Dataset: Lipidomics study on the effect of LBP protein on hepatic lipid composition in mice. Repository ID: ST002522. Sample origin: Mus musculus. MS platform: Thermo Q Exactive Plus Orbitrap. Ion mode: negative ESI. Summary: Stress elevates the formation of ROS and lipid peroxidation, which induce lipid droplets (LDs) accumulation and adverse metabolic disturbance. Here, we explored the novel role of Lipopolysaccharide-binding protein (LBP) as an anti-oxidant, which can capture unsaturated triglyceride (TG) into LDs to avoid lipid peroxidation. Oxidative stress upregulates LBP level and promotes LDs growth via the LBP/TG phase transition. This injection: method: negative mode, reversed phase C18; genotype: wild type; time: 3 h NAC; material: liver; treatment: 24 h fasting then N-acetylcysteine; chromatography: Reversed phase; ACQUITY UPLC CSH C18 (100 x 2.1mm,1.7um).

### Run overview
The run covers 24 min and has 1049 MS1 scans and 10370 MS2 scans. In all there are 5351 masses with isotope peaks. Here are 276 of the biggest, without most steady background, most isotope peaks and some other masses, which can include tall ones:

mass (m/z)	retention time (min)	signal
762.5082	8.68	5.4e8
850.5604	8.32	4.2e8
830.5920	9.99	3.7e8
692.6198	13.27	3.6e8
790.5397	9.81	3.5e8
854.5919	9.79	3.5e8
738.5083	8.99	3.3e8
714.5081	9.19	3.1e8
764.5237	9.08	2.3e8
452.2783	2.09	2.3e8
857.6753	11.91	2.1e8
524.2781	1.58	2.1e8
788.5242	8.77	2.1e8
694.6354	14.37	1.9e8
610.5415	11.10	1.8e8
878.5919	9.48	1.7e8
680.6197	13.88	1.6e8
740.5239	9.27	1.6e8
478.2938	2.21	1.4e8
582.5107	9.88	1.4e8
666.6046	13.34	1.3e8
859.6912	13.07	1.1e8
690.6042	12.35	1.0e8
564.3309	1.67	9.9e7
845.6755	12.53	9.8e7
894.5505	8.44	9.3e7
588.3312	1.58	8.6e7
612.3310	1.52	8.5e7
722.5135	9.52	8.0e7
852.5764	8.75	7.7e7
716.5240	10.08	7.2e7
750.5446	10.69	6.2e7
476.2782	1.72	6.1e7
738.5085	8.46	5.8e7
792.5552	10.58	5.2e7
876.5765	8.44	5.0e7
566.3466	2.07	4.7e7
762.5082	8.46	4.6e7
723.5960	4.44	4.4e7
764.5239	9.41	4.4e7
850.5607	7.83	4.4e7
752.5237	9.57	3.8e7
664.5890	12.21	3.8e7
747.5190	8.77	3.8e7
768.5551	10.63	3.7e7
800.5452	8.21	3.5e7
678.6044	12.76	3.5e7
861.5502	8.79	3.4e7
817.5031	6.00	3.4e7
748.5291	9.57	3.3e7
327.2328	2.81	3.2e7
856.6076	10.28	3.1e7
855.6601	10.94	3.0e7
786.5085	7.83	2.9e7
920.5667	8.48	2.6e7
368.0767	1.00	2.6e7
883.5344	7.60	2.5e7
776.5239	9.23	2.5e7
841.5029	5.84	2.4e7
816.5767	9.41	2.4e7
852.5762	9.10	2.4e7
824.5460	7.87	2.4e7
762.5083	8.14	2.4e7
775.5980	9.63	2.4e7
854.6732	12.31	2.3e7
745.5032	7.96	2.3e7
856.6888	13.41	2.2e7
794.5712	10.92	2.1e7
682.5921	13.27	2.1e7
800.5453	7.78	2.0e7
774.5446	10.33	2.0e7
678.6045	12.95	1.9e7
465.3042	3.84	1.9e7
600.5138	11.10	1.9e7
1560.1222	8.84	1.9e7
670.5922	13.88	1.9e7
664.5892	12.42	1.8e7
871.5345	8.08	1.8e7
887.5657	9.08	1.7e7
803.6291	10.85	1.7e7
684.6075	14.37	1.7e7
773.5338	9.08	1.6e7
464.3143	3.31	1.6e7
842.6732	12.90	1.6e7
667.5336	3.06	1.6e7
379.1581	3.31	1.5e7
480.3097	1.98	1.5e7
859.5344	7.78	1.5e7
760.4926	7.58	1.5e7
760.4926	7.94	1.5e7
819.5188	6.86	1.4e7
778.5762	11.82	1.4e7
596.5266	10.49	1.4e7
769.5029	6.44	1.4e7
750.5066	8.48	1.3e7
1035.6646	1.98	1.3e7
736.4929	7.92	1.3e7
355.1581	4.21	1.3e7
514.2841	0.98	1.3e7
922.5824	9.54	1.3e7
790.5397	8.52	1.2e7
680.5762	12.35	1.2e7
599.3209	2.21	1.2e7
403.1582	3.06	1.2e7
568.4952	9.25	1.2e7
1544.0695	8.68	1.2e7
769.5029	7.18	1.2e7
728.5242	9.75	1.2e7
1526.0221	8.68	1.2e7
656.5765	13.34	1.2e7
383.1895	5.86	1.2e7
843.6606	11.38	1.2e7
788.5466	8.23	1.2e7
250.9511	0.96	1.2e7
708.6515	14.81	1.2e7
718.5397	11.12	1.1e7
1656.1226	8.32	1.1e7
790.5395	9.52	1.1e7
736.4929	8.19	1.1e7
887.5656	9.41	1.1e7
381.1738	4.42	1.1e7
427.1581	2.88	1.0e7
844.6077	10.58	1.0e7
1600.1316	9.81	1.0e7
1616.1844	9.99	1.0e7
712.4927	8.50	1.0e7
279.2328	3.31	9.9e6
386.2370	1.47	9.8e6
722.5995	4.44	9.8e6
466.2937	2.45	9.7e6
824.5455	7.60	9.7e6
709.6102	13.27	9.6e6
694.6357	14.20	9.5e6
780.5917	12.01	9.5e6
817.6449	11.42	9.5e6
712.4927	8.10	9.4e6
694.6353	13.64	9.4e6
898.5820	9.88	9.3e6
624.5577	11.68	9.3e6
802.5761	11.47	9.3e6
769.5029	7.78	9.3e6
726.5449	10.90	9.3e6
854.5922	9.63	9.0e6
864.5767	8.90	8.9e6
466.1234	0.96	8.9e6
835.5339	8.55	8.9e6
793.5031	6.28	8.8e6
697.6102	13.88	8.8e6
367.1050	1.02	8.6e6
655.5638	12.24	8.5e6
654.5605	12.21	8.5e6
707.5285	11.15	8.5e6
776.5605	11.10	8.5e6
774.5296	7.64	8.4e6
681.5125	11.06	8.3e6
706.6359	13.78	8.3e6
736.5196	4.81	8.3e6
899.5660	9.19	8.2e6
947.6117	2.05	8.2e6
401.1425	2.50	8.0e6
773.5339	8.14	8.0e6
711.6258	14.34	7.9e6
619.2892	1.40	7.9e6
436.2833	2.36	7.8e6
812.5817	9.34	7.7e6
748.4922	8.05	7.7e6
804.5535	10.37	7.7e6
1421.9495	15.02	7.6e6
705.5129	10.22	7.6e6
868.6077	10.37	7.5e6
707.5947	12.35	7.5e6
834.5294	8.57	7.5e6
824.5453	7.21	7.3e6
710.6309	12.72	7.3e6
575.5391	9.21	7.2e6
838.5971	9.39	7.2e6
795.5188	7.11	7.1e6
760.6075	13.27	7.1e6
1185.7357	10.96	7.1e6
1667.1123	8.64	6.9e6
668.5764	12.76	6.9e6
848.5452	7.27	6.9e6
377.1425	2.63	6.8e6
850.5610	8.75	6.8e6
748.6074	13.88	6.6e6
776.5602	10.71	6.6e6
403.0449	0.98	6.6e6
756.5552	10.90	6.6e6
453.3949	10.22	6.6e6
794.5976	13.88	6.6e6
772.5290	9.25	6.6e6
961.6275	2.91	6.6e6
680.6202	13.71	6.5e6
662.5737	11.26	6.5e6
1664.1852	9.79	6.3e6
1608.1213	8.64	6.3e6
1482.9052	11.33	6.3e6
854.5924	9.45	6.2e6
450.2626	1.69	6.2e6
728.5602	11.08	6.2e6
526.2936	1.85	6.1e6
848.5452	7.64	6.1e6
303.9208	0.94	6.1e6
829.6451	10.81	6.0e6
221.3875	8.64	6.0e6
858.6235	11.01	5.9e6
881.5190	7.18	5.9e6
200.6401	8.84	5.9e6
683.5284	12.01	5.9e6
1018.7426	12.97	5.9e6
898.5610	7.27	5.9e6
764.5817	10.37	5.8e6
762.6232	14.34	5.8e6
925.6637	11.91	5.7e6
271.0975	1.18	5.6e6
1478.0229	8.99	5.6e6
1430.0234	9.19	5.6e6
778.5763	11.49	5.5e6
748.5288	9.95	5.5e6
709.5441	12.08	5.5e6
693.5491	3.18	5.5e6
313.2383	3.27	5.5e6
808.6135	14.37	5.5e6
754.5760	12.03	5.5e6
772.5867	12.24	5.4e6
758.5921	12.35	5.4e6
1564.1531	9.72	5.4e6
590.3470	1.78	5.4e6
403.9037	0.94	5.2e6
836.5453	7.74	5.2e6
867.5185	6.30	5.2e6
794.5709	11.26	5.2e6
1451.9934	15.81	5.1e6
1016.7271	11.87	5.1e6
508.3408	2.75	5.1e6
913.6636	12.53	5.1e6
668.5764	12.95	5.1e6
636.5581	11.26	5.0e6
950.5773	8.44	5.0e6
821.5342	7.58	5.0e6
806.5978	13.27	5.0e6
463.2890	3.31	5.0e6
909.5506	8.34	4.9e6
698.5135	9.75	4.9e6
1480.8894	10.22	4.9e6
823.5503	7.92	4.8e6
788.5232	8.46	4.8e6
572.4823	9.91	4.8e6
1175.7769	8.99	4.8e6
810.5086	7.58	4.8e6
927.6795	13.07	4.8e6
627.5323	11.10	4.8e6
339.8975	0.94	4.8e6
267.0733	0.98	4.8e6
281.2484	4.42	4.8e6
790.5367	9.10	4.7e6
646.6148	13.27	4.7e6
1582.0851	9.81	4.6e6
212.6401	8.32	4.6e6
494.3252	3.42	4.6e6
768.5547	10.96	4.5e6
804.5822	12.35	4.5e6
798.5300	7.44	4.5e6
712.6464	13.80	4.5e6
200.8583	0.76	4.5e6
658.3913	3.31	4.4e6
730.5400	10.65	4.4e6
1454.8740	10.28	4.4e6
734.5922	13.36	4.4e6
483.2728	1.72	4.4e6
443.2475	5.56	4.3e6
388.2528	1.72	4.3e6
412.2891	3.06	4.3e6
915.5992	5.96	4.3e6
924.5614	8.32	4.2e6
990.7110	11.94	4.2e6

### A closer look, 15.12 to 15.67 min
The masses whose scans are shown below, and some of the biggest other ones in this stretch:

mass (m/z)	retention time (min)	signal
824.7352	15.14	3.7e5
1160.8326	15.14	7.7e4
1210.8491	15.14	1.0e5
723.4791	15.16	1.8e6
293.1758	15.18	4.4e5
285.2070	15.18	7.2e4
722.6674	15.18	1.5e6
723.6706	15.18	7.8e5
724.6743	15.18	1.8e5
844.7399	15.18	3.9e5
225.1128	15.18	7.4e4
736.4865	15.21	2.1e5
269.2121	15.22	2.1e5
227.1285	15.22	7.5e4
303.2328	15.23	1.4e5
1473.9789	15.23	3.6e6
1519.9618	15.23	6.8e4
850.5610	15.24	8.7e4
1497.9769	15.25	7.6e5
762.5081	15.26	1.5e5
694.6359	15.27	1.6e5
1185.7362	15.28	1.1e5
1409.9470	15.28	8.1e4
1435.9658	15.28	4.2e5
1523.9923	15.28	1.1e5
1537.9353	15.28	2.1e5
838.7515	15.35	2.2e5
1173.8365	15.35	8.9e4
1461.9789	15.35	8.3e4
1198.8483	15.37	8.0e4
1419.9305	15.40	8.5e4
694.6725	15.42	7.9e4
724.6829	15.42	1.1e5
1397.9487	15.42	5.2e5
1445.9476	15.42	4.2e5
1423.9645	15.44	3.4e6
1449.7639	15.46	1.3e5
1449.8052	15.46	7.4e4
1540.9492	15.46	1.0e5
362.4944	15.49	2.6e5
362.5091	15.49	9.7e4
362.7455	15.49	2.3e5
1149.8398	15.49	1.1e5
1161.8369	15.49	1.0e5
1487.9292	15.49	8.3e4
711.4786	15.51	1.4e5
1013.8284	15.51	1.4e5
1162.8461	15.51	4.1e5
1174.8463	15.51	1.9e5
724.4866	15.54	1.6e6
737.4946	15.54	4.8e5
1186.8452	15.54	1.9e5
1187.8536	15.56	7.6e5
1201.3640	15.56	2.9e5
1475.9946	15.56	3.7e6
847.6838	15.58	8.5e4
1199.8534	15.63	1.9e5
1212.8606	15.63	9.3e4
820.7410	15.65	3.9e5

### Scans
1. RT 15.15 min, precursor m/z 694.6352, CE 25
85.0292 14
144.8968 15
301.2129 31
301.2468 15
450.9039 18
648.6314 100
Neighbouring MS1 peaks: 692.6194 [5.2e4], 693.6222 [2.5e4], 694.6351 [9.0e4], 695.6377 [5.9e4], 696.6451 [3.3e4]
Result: Composition C43H84NO5-; not identified further. A better scan would help confirm this.
Peaks:
m/z 85.0292 C4H5O2-
m/z 648.6314 C42H82NO3- (CH2O2 lost)

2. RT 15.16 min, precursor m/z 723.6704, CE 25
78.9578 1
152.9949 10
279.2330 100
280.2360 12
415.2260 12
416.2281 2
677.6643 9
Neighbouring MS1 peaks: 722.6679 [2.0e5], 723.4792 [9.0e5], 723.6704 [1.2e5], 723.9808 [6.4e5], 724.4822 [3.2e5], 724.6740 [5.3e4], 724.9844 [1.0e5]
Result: Composition C45H88NO5-; not identified further. The selected precursor is its M+1 isotope peak. The spectrum may be mixed.

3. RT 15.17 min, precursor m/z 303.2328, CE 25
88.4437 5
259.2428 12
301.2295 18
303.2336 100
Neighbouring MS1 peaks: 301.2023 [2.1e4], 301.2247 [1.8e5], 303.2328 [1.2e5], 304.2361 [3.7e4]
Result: Best ion formula, uncertain: C20H31O2-. A better scan would help confirm this.

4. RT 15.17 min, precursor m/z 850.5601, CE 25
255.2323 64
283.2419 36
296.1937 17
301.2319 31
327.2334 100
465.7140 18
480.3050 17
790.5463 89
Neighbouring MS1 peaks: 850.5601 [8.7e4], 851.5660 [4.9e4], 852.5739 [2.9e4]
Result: [M+HCOO]- of PC 38:6, C46H80NO8P.
Peaks:
m/z 255.2323 C16H31O2-
m/z 283.2419 C21H31-
m/z 327.2334 C22H31O2-

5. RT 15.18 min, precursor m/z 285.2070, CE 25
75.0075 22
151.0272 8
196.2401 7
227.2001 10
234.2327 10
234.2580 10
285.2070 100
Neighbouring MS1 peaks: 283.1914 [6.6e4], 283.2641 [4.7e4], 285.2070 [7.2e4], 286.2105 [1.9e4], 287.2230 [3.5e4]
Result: Composition C16H29O4-; not identified further. A better scan would help confirm this.

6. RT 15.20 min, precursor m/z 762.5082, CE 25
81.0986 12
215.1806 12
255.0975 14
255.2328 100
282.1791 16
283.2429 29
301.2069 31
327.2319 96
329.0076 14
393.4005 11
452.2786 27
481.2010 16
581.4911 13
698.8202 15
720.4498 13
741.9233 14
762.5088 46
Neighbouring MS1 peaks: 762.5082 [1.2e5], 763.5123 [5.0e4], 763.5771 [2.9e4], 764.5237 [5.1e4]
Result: Likely formula C43H74NO8P ([M-H]-, ion C43H73NO8P-).
Peaks:
m/z 215.1806 C16H23-
m/z 255.2328 C16H31O2-
m/z 283.2429 C21H31-
m/z 327.2319 C22H31O2-
m/z 452.2786 C21H43NO7P-
m/z 762.5088 C43H73NO8P- precursor

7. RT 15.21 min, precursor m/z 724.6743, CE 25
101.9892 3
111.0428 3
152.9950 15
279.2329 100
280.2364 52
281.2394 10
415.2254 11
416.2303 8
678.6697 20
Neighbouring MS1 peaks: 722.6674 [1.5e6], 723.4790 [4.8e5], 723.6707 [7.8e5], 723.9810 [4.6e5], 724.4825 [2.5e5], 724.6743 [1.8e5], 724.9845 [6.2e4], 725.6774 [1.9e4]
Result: Best ion formula, uncertain: C45H88NO5-. The selected precursor is its M+2 isotope peak. The spectrum may be mixed.

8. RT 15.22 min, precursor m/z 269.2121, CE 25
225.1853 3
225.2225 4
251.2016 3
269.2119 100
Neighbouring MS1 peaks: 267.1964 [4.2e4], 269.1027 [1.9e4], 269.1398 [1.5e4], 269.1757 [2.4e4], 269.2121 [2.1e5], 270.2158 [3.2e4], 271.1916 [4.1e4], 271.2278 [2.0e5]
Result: Composition C16H29O3-; not identified further.
Peaks:
m/z 225.1853 C14H25O2- (C2H4O lost)
m/z 225.2225 C15H29O- (CO2 lost)
m/z 251.2016 C16H27O2- (H2O lost)
m/z 269.2119 C16H29O3- precursor

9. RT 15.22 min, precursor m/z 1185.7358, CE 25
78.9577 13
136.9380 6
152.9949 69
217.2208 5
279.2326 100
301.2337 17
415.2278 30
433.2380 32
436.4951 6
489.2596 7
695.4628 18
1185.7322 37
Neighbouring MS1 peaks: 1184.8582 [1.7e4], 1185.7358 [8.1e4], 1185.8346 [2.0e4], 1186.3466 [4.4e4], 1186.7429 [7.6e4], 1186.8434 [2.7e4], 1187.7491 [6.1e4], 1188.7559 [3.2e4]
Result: Likely formula C63H112O16P2 ([M-H]-, ion C63H111O16P2-).
Candidates for C63H112O16P2 [M-H]-, with the chance of each:
CCCCCC=CCC=CCCCCCCCC(=O)OCC(O)COP(=O)(O)OCC(O)COP(=O)(O)OCC(COC(=O)CCCCCCCC=CCC=CCCCCC)OC(=O)CCCCCCCC=CCC=CCCCCC, p=0.43
1,2,2'-trilinoleoyl-,1'-monolysocardiolipin, CCCCCC=CCC=CCCCCCCCC(=O)OCC(COP(=O)(O)OCC(O)COP(=O)(O)OCC(CO)OC(=O)CCCCCCCC=CCC=CCCCCC)OC(=O)CCCCCCCC=CCC=CCCCCC, p=0.15
something else, p=0.42
Peaks:
m/z 152.9949 C3H6O5P-
m/z 279.2326 C18H31O2-
m/z 415.2278 C28H31O3-
m/z 433.2380 C28H33O4-
m/z 489.2596 C38H33-
m/z 695.4628 C32H73O11P2-
m/z 1185.7322 C63H111O16P2- precursor

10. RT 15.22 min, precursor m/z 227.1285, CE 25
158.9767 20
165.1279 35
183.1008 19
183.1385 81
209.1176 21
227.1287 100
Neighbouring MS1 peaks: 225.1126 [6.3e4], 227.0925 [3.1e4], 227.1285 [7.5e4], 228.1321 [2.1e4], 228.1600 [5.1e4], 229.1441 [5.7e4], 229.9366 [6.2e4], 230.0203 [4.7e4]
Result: A weak lead: FA 12:2;O2, C12H20O4, [M-H]-.
Peaks:
m/z 165.1279 C11H17O- (CH2O3 lost)
m/z 183.1385 C11H19O2- (CO2 lost)
m/z 209.1176 C12H17O3- (H2O lost)
m/z 227.1287 C12H19O4- precursor

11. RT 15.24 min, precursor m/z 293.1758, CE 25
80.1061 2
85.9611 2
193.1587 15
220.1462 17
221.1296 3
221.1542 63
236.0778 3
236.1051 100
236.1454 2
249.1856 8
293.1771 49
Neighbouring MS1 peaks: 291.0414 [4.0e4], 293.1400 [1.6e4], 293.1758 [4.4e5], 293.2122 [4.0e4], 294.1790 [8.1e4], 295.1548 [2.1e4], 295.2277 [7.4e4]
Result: Composition C17H25O4-; not identified further.
Peaks:
m/z 193.1587 C13H21O- (C4H4O3 lost)
m/z 220.1462 C14H20O2-•
m/z 221.1542 C14H21O2- (C3H4O2 lost)
m/z 236.1051 C13H16O4-•
m/z 249.1856 C16H25O2- (CO2 lost)
m/z 293.1771 C17H25O4- precursor

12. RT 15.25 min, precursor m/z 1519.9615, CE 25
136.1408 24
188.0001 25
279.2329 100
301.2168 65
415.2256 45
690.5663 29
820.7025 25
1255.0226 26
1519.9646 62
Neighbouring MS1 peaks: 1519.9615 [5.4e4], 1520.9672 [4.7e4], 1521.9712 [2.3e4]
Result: Best ion formula, uncertain: C87H141O17P2-. A better scan would help confirm this.
Peaks:
m/z 279.2329 C18H31O2-
m/z 301.2168 C20H29O2-
m/z 415.2256 C21H36O6P-
m/z 1519.9646 C87H141O17P2- precursor

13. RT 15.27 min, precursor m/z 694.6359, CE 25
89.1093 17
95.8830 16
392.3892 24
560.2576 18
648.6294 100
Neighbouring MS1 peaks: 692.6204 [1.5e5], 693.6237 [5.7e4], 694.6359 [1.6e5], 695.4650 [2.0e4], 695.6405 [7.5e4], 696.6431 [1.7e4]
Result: Composition C43H84NO5-; not identified further. Class: Sphingolipids.
Peaks:
m/z 392.3892 C26H50NO-
m/z 648.6294 C42H82NO3- (CH2O2 lost)

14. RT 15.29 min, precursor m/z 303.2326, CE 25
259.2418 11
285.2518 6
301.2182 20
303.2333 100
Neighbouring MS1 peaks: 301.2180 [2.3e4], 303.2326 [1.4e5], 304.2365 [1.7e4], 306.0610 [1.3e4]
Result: Composition C20H31O2-; not identified further. A better scan would help confirm this.

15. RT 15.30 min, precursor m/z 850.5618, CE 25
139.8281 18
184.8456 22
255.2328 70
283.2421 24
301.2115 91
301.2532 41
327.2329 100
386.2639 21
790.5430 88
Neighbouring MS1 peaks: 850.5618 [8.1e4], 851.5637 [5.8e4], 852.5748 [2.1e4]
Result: Fragments are those of a phosphatidylcholine. Mass fits PC 16:0_22:6, C46H80NO8P, as [M+HCOO]-.
Peaks:
m/z 255.2328 C16H31O2-
m/z 283.2421 C21H31-
m/z 301.2532 C21H33O-
m/z 327.2329 C22H31O2-

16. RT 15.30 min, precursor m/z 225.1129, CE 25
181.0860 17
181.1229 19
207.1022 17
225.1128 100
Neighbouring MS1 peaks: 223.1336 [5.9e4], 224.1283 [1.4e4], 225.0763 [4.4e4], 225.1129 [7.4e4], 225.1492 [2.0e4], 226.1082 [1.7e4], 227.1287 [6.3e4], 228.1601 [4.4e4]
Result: Likely formula C12H18O4 ([M-H]-, ion C12H17O4-).
Peaks:
m/z 181.0860 C10H13O3- (C2H4O lost)
m/z 181.1229 C11H17O2- (CO2 lost)
m/z 207.1022 C12H15O3- (H2O lost)
m/z 225.1128 C12H17O4- precursor

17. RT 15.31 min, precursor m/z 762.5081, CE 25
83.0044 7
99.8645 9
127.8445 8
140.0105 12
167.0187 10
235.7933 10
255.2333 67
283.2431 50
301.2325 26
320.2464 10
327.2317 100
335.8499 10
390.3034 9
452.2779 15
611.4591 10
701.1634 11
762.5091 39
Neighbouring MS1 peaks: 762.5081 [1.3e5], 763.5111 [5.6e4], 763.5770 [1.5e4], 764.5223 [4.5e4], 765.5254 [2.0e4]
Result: [M-H]- of PE 16:0_22:6, C43H74NO8P (rule-based lipid annotation).
Peaks:
m/z 140.0105 C6H4O4-•
m/z 255.2333 C16H31O2-
m/z 283.2431 C21H31-
m/z 327.2317 C22H31O2-
m/z 452.2779 C21H43NO7P-
m/z 611.4591 C39H64O3P- (C4H9NO5 lost)
m/z 762.5091 C43H73NO8P- precursor

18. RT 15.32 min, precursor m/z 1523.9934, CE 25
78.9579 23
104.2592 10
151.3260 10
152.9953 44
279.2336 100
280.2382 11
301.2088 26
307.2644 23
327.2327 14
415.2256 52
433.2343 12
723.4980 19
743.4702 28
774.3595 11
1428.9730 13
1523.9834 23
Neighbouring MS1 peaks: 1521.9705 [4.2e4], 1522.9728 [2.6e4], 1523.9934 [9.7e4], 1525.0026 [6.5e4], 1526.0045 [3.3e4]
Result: Best ion formula, uncertain: C87H145O17P2-. A better scan would help confirm this.
Peaks:
m/z 152.9953 C3H6O5P-
m/z 279.2336 C18H31O2-
m/z 307.2644 C20H35O2-
m/z 327.2327 C22H31O2-
m/z 415.2256 C21H36O6P-
m/z 1523.9834 C87H145O17P2- precursor

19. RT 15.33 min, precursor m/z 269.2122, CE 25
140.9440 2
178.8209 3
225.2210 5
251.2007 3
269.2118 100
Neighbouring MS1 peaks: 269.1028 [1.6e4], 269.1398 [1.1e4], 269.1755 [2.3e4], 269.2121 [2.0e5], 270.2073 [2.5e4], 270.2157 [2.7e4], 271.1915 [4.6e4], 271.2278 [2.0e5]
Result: Composition C16H29O3-; not identified further. A better scan would help confirm this.

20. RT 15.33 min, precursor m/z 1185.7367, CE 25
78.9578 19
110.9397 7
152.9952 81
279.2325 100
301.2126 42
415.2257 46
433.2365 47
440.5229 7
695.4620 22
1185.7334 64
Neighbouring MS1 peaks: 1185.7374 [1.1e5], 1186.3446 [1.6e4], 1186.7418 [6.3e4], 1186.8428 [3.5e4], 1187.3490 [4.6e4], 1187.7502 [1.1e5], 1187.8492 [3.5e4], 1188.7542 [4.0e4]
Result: Likely formula C63H112O16P2 ([M-H]-, ion C63H111O16P2-).
Candidates for C63H112O16P2 [M-H]-, with the chance of each:
CCCCCC=CCC=CCCCCCCCC(=O)OCC(O)COP(=O)(O)OCC(O)COP(=O)(O)OCC(COC(=O)CCCCCCCC=CCC=CCCCCC)OC(=O)CCCCCCCC=CCC=CCCCCC, p=0.43
1,2,2'-trilinoleoyl-,1'-monolysocardiolipin, CCCCCC=CCC=CCCCCCCCC(=O)OCC(COP(=O)(O)OCC(O)COP(=O)(O)OCC(CO)OC(=O)CCCCCCCC=CCC=CCCCCC)OC(=O)CCCCCCCC=CCC=CCCCCC, p=0.15
something else, p=0.42
Peaks:
m/z 110.9397 HO3P2-
m/z 152.9952 C3H6O5P-
m/z 279.2325 C18H31O2-
m/z 415.2257 C21H36O6P-
m/z 433.2365 C21H38O7P-
m/z 695.4620 C32H73O11P2-
m/z 1185.7334 C63H111O16P2- precursor

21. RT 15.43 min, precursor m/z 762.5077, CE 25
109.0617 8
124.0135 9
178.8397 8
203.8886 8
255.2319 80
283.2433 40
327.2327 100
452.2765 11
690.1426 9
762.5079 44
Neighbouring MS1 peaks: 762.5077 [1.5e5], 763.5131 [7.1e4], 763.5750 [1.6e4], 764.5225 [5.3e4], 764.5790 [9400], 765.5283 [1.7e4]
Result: Likely formula C43H74NO8P ([M-H]-, ion C43H73NO8P-).
Peaks:
m/z 255.2319 C16H31O2-
m/z 283.2433 C21H31-
m/z 327.2327 C22H31O2-
m/z 762.5079 C43H73NO8P- precursor

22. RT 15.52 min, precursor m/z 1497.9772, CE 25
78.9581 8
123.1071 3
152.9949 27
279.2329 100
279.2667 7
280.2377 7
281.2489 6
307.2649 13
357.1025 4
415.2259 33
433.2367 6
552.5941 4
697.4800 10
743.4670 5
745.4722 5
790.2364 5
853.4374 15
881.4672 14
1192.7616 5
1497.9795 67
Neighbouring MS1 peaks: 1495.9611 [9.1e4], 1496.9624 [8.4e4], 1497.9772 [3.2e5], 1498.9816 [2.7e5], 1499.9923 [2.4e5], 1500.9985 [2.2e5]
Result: Best ion formula, uncertain: C85H141O17P2-. The selected precursor is its M+2 isotope peak.

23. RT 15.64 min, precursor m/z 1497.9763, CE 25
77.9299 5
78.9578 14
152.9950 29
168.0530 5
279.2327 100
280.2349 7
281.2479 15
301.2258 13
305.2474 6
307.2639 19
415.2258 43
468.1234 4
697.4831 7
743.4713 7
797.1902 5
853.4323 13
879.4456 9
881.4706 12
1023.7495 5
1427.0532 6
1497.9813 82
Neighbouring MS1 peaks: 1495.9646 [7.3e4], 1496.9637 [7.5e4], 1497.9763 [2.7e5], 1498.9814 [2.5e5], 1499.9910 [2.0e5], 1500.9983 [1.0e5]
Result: A weak lead: CL 76:12, C85H142O17P2, [M-H]-. The selected precursor is its M+2 isotope peak.

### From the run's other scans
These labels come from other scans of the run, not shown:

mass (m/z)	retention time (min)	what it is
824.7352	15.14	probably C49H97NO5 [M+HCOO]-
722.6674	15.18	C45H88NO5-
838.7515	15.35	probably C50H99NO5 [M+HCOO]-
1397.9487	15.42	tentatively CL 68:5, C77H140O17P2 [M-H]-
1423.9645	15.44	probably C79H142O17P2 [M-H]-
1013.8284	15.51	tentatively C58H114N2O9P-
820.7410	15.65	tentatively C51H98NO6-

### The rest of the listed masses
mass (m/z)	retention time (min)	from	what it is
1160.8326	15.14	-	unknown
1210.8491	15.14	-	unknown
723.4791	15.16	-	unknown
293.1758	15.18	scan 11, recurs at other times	C17H25O4- (perhaps background, or a peak's tail)
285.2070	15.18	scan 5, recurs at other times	probably C16H29O4- (perhaps background, or a peak's tail)
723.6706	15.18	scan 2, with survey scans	probably an isotope peak of 722.6674
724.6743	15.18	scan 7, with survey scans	probably an isotope peak of 722.6674
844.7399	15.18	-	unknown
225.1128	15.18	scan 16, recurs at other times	probably C12H18O4 [M-H]- (perhaps background, or a peak's tail)
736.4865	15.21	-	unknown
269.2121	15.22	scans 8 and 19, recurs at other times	C16H29O3- (perhaps background, or a peak's tail)
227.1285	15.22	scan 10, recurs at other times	tentatively FA 12:2;O2, C12H20O4 [M-H]- (perhaps background, or a peak's tail)
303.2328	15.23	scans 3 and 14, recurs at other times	tentatively C20H31O2- (perhaps background, or a peak's tail)
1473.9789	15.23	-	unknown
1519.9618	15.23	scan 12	tentatively C87H141O17P2-
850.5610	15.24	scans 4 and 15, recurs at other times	PC 38:6, C46H80NO8P [M+HCOO]- (perhaps background, or a peak's tail)
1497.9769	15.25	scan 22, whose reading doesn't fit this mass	unknown
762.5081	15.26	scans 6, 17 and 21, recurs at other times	PE 16:0_22:6, C43H74NO8P [M-H]- (perhaps background, or a peak's tail)
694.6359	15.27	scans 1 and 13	probably C43H84NO5-
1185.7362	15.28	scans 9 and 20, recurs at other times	probably C63H112O16P2 [M-H]- (perhaps background, or a peak's tail)
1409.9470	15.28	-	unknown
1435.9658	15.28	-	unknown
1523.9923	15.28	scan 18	tentatively C87H145O17P2-
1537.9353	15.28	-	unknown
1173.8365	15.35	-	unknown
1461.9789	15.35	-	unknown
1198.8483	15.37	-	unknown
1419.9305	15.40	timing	probably [M+Na-2H]- of the molecule that gives 1397.9487 (tentatively CL 68:5)
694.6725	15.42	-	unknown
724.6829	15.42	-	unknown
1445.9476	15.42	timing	probably [M+Na-2H]- of the molecule that gives 1423.9645 (C79H142O17P2)
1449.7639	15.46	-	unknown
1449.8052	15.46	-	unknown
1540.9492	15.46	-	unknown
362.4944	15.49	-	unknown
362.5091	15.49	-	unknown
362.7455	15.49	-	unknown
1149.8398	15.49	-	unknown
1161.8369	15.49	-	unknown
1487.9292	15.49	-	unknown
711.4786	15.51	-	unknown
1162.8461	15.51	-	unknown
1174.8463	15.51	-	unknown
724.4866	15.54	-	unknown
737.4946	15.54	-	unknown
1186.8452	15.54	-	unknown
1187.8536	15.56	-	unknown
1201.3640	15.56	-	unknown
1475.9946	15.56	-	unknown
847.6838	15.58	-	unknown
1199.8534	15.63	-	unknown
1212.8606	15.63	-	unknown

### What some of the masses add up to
- At 15.42 min, 2 masses probably come from one molecule, tentatively CL 68:5 (C77H140O17P2): 1397.9487 [M-H]- and 1419.9305 [M+Na-2H]-.
- At 15.44 min, 2 masses probably come from one molecule, C79H142O17P2: 1423.9645 [M-H]- and 1445.9476 [M+Na-2H]-.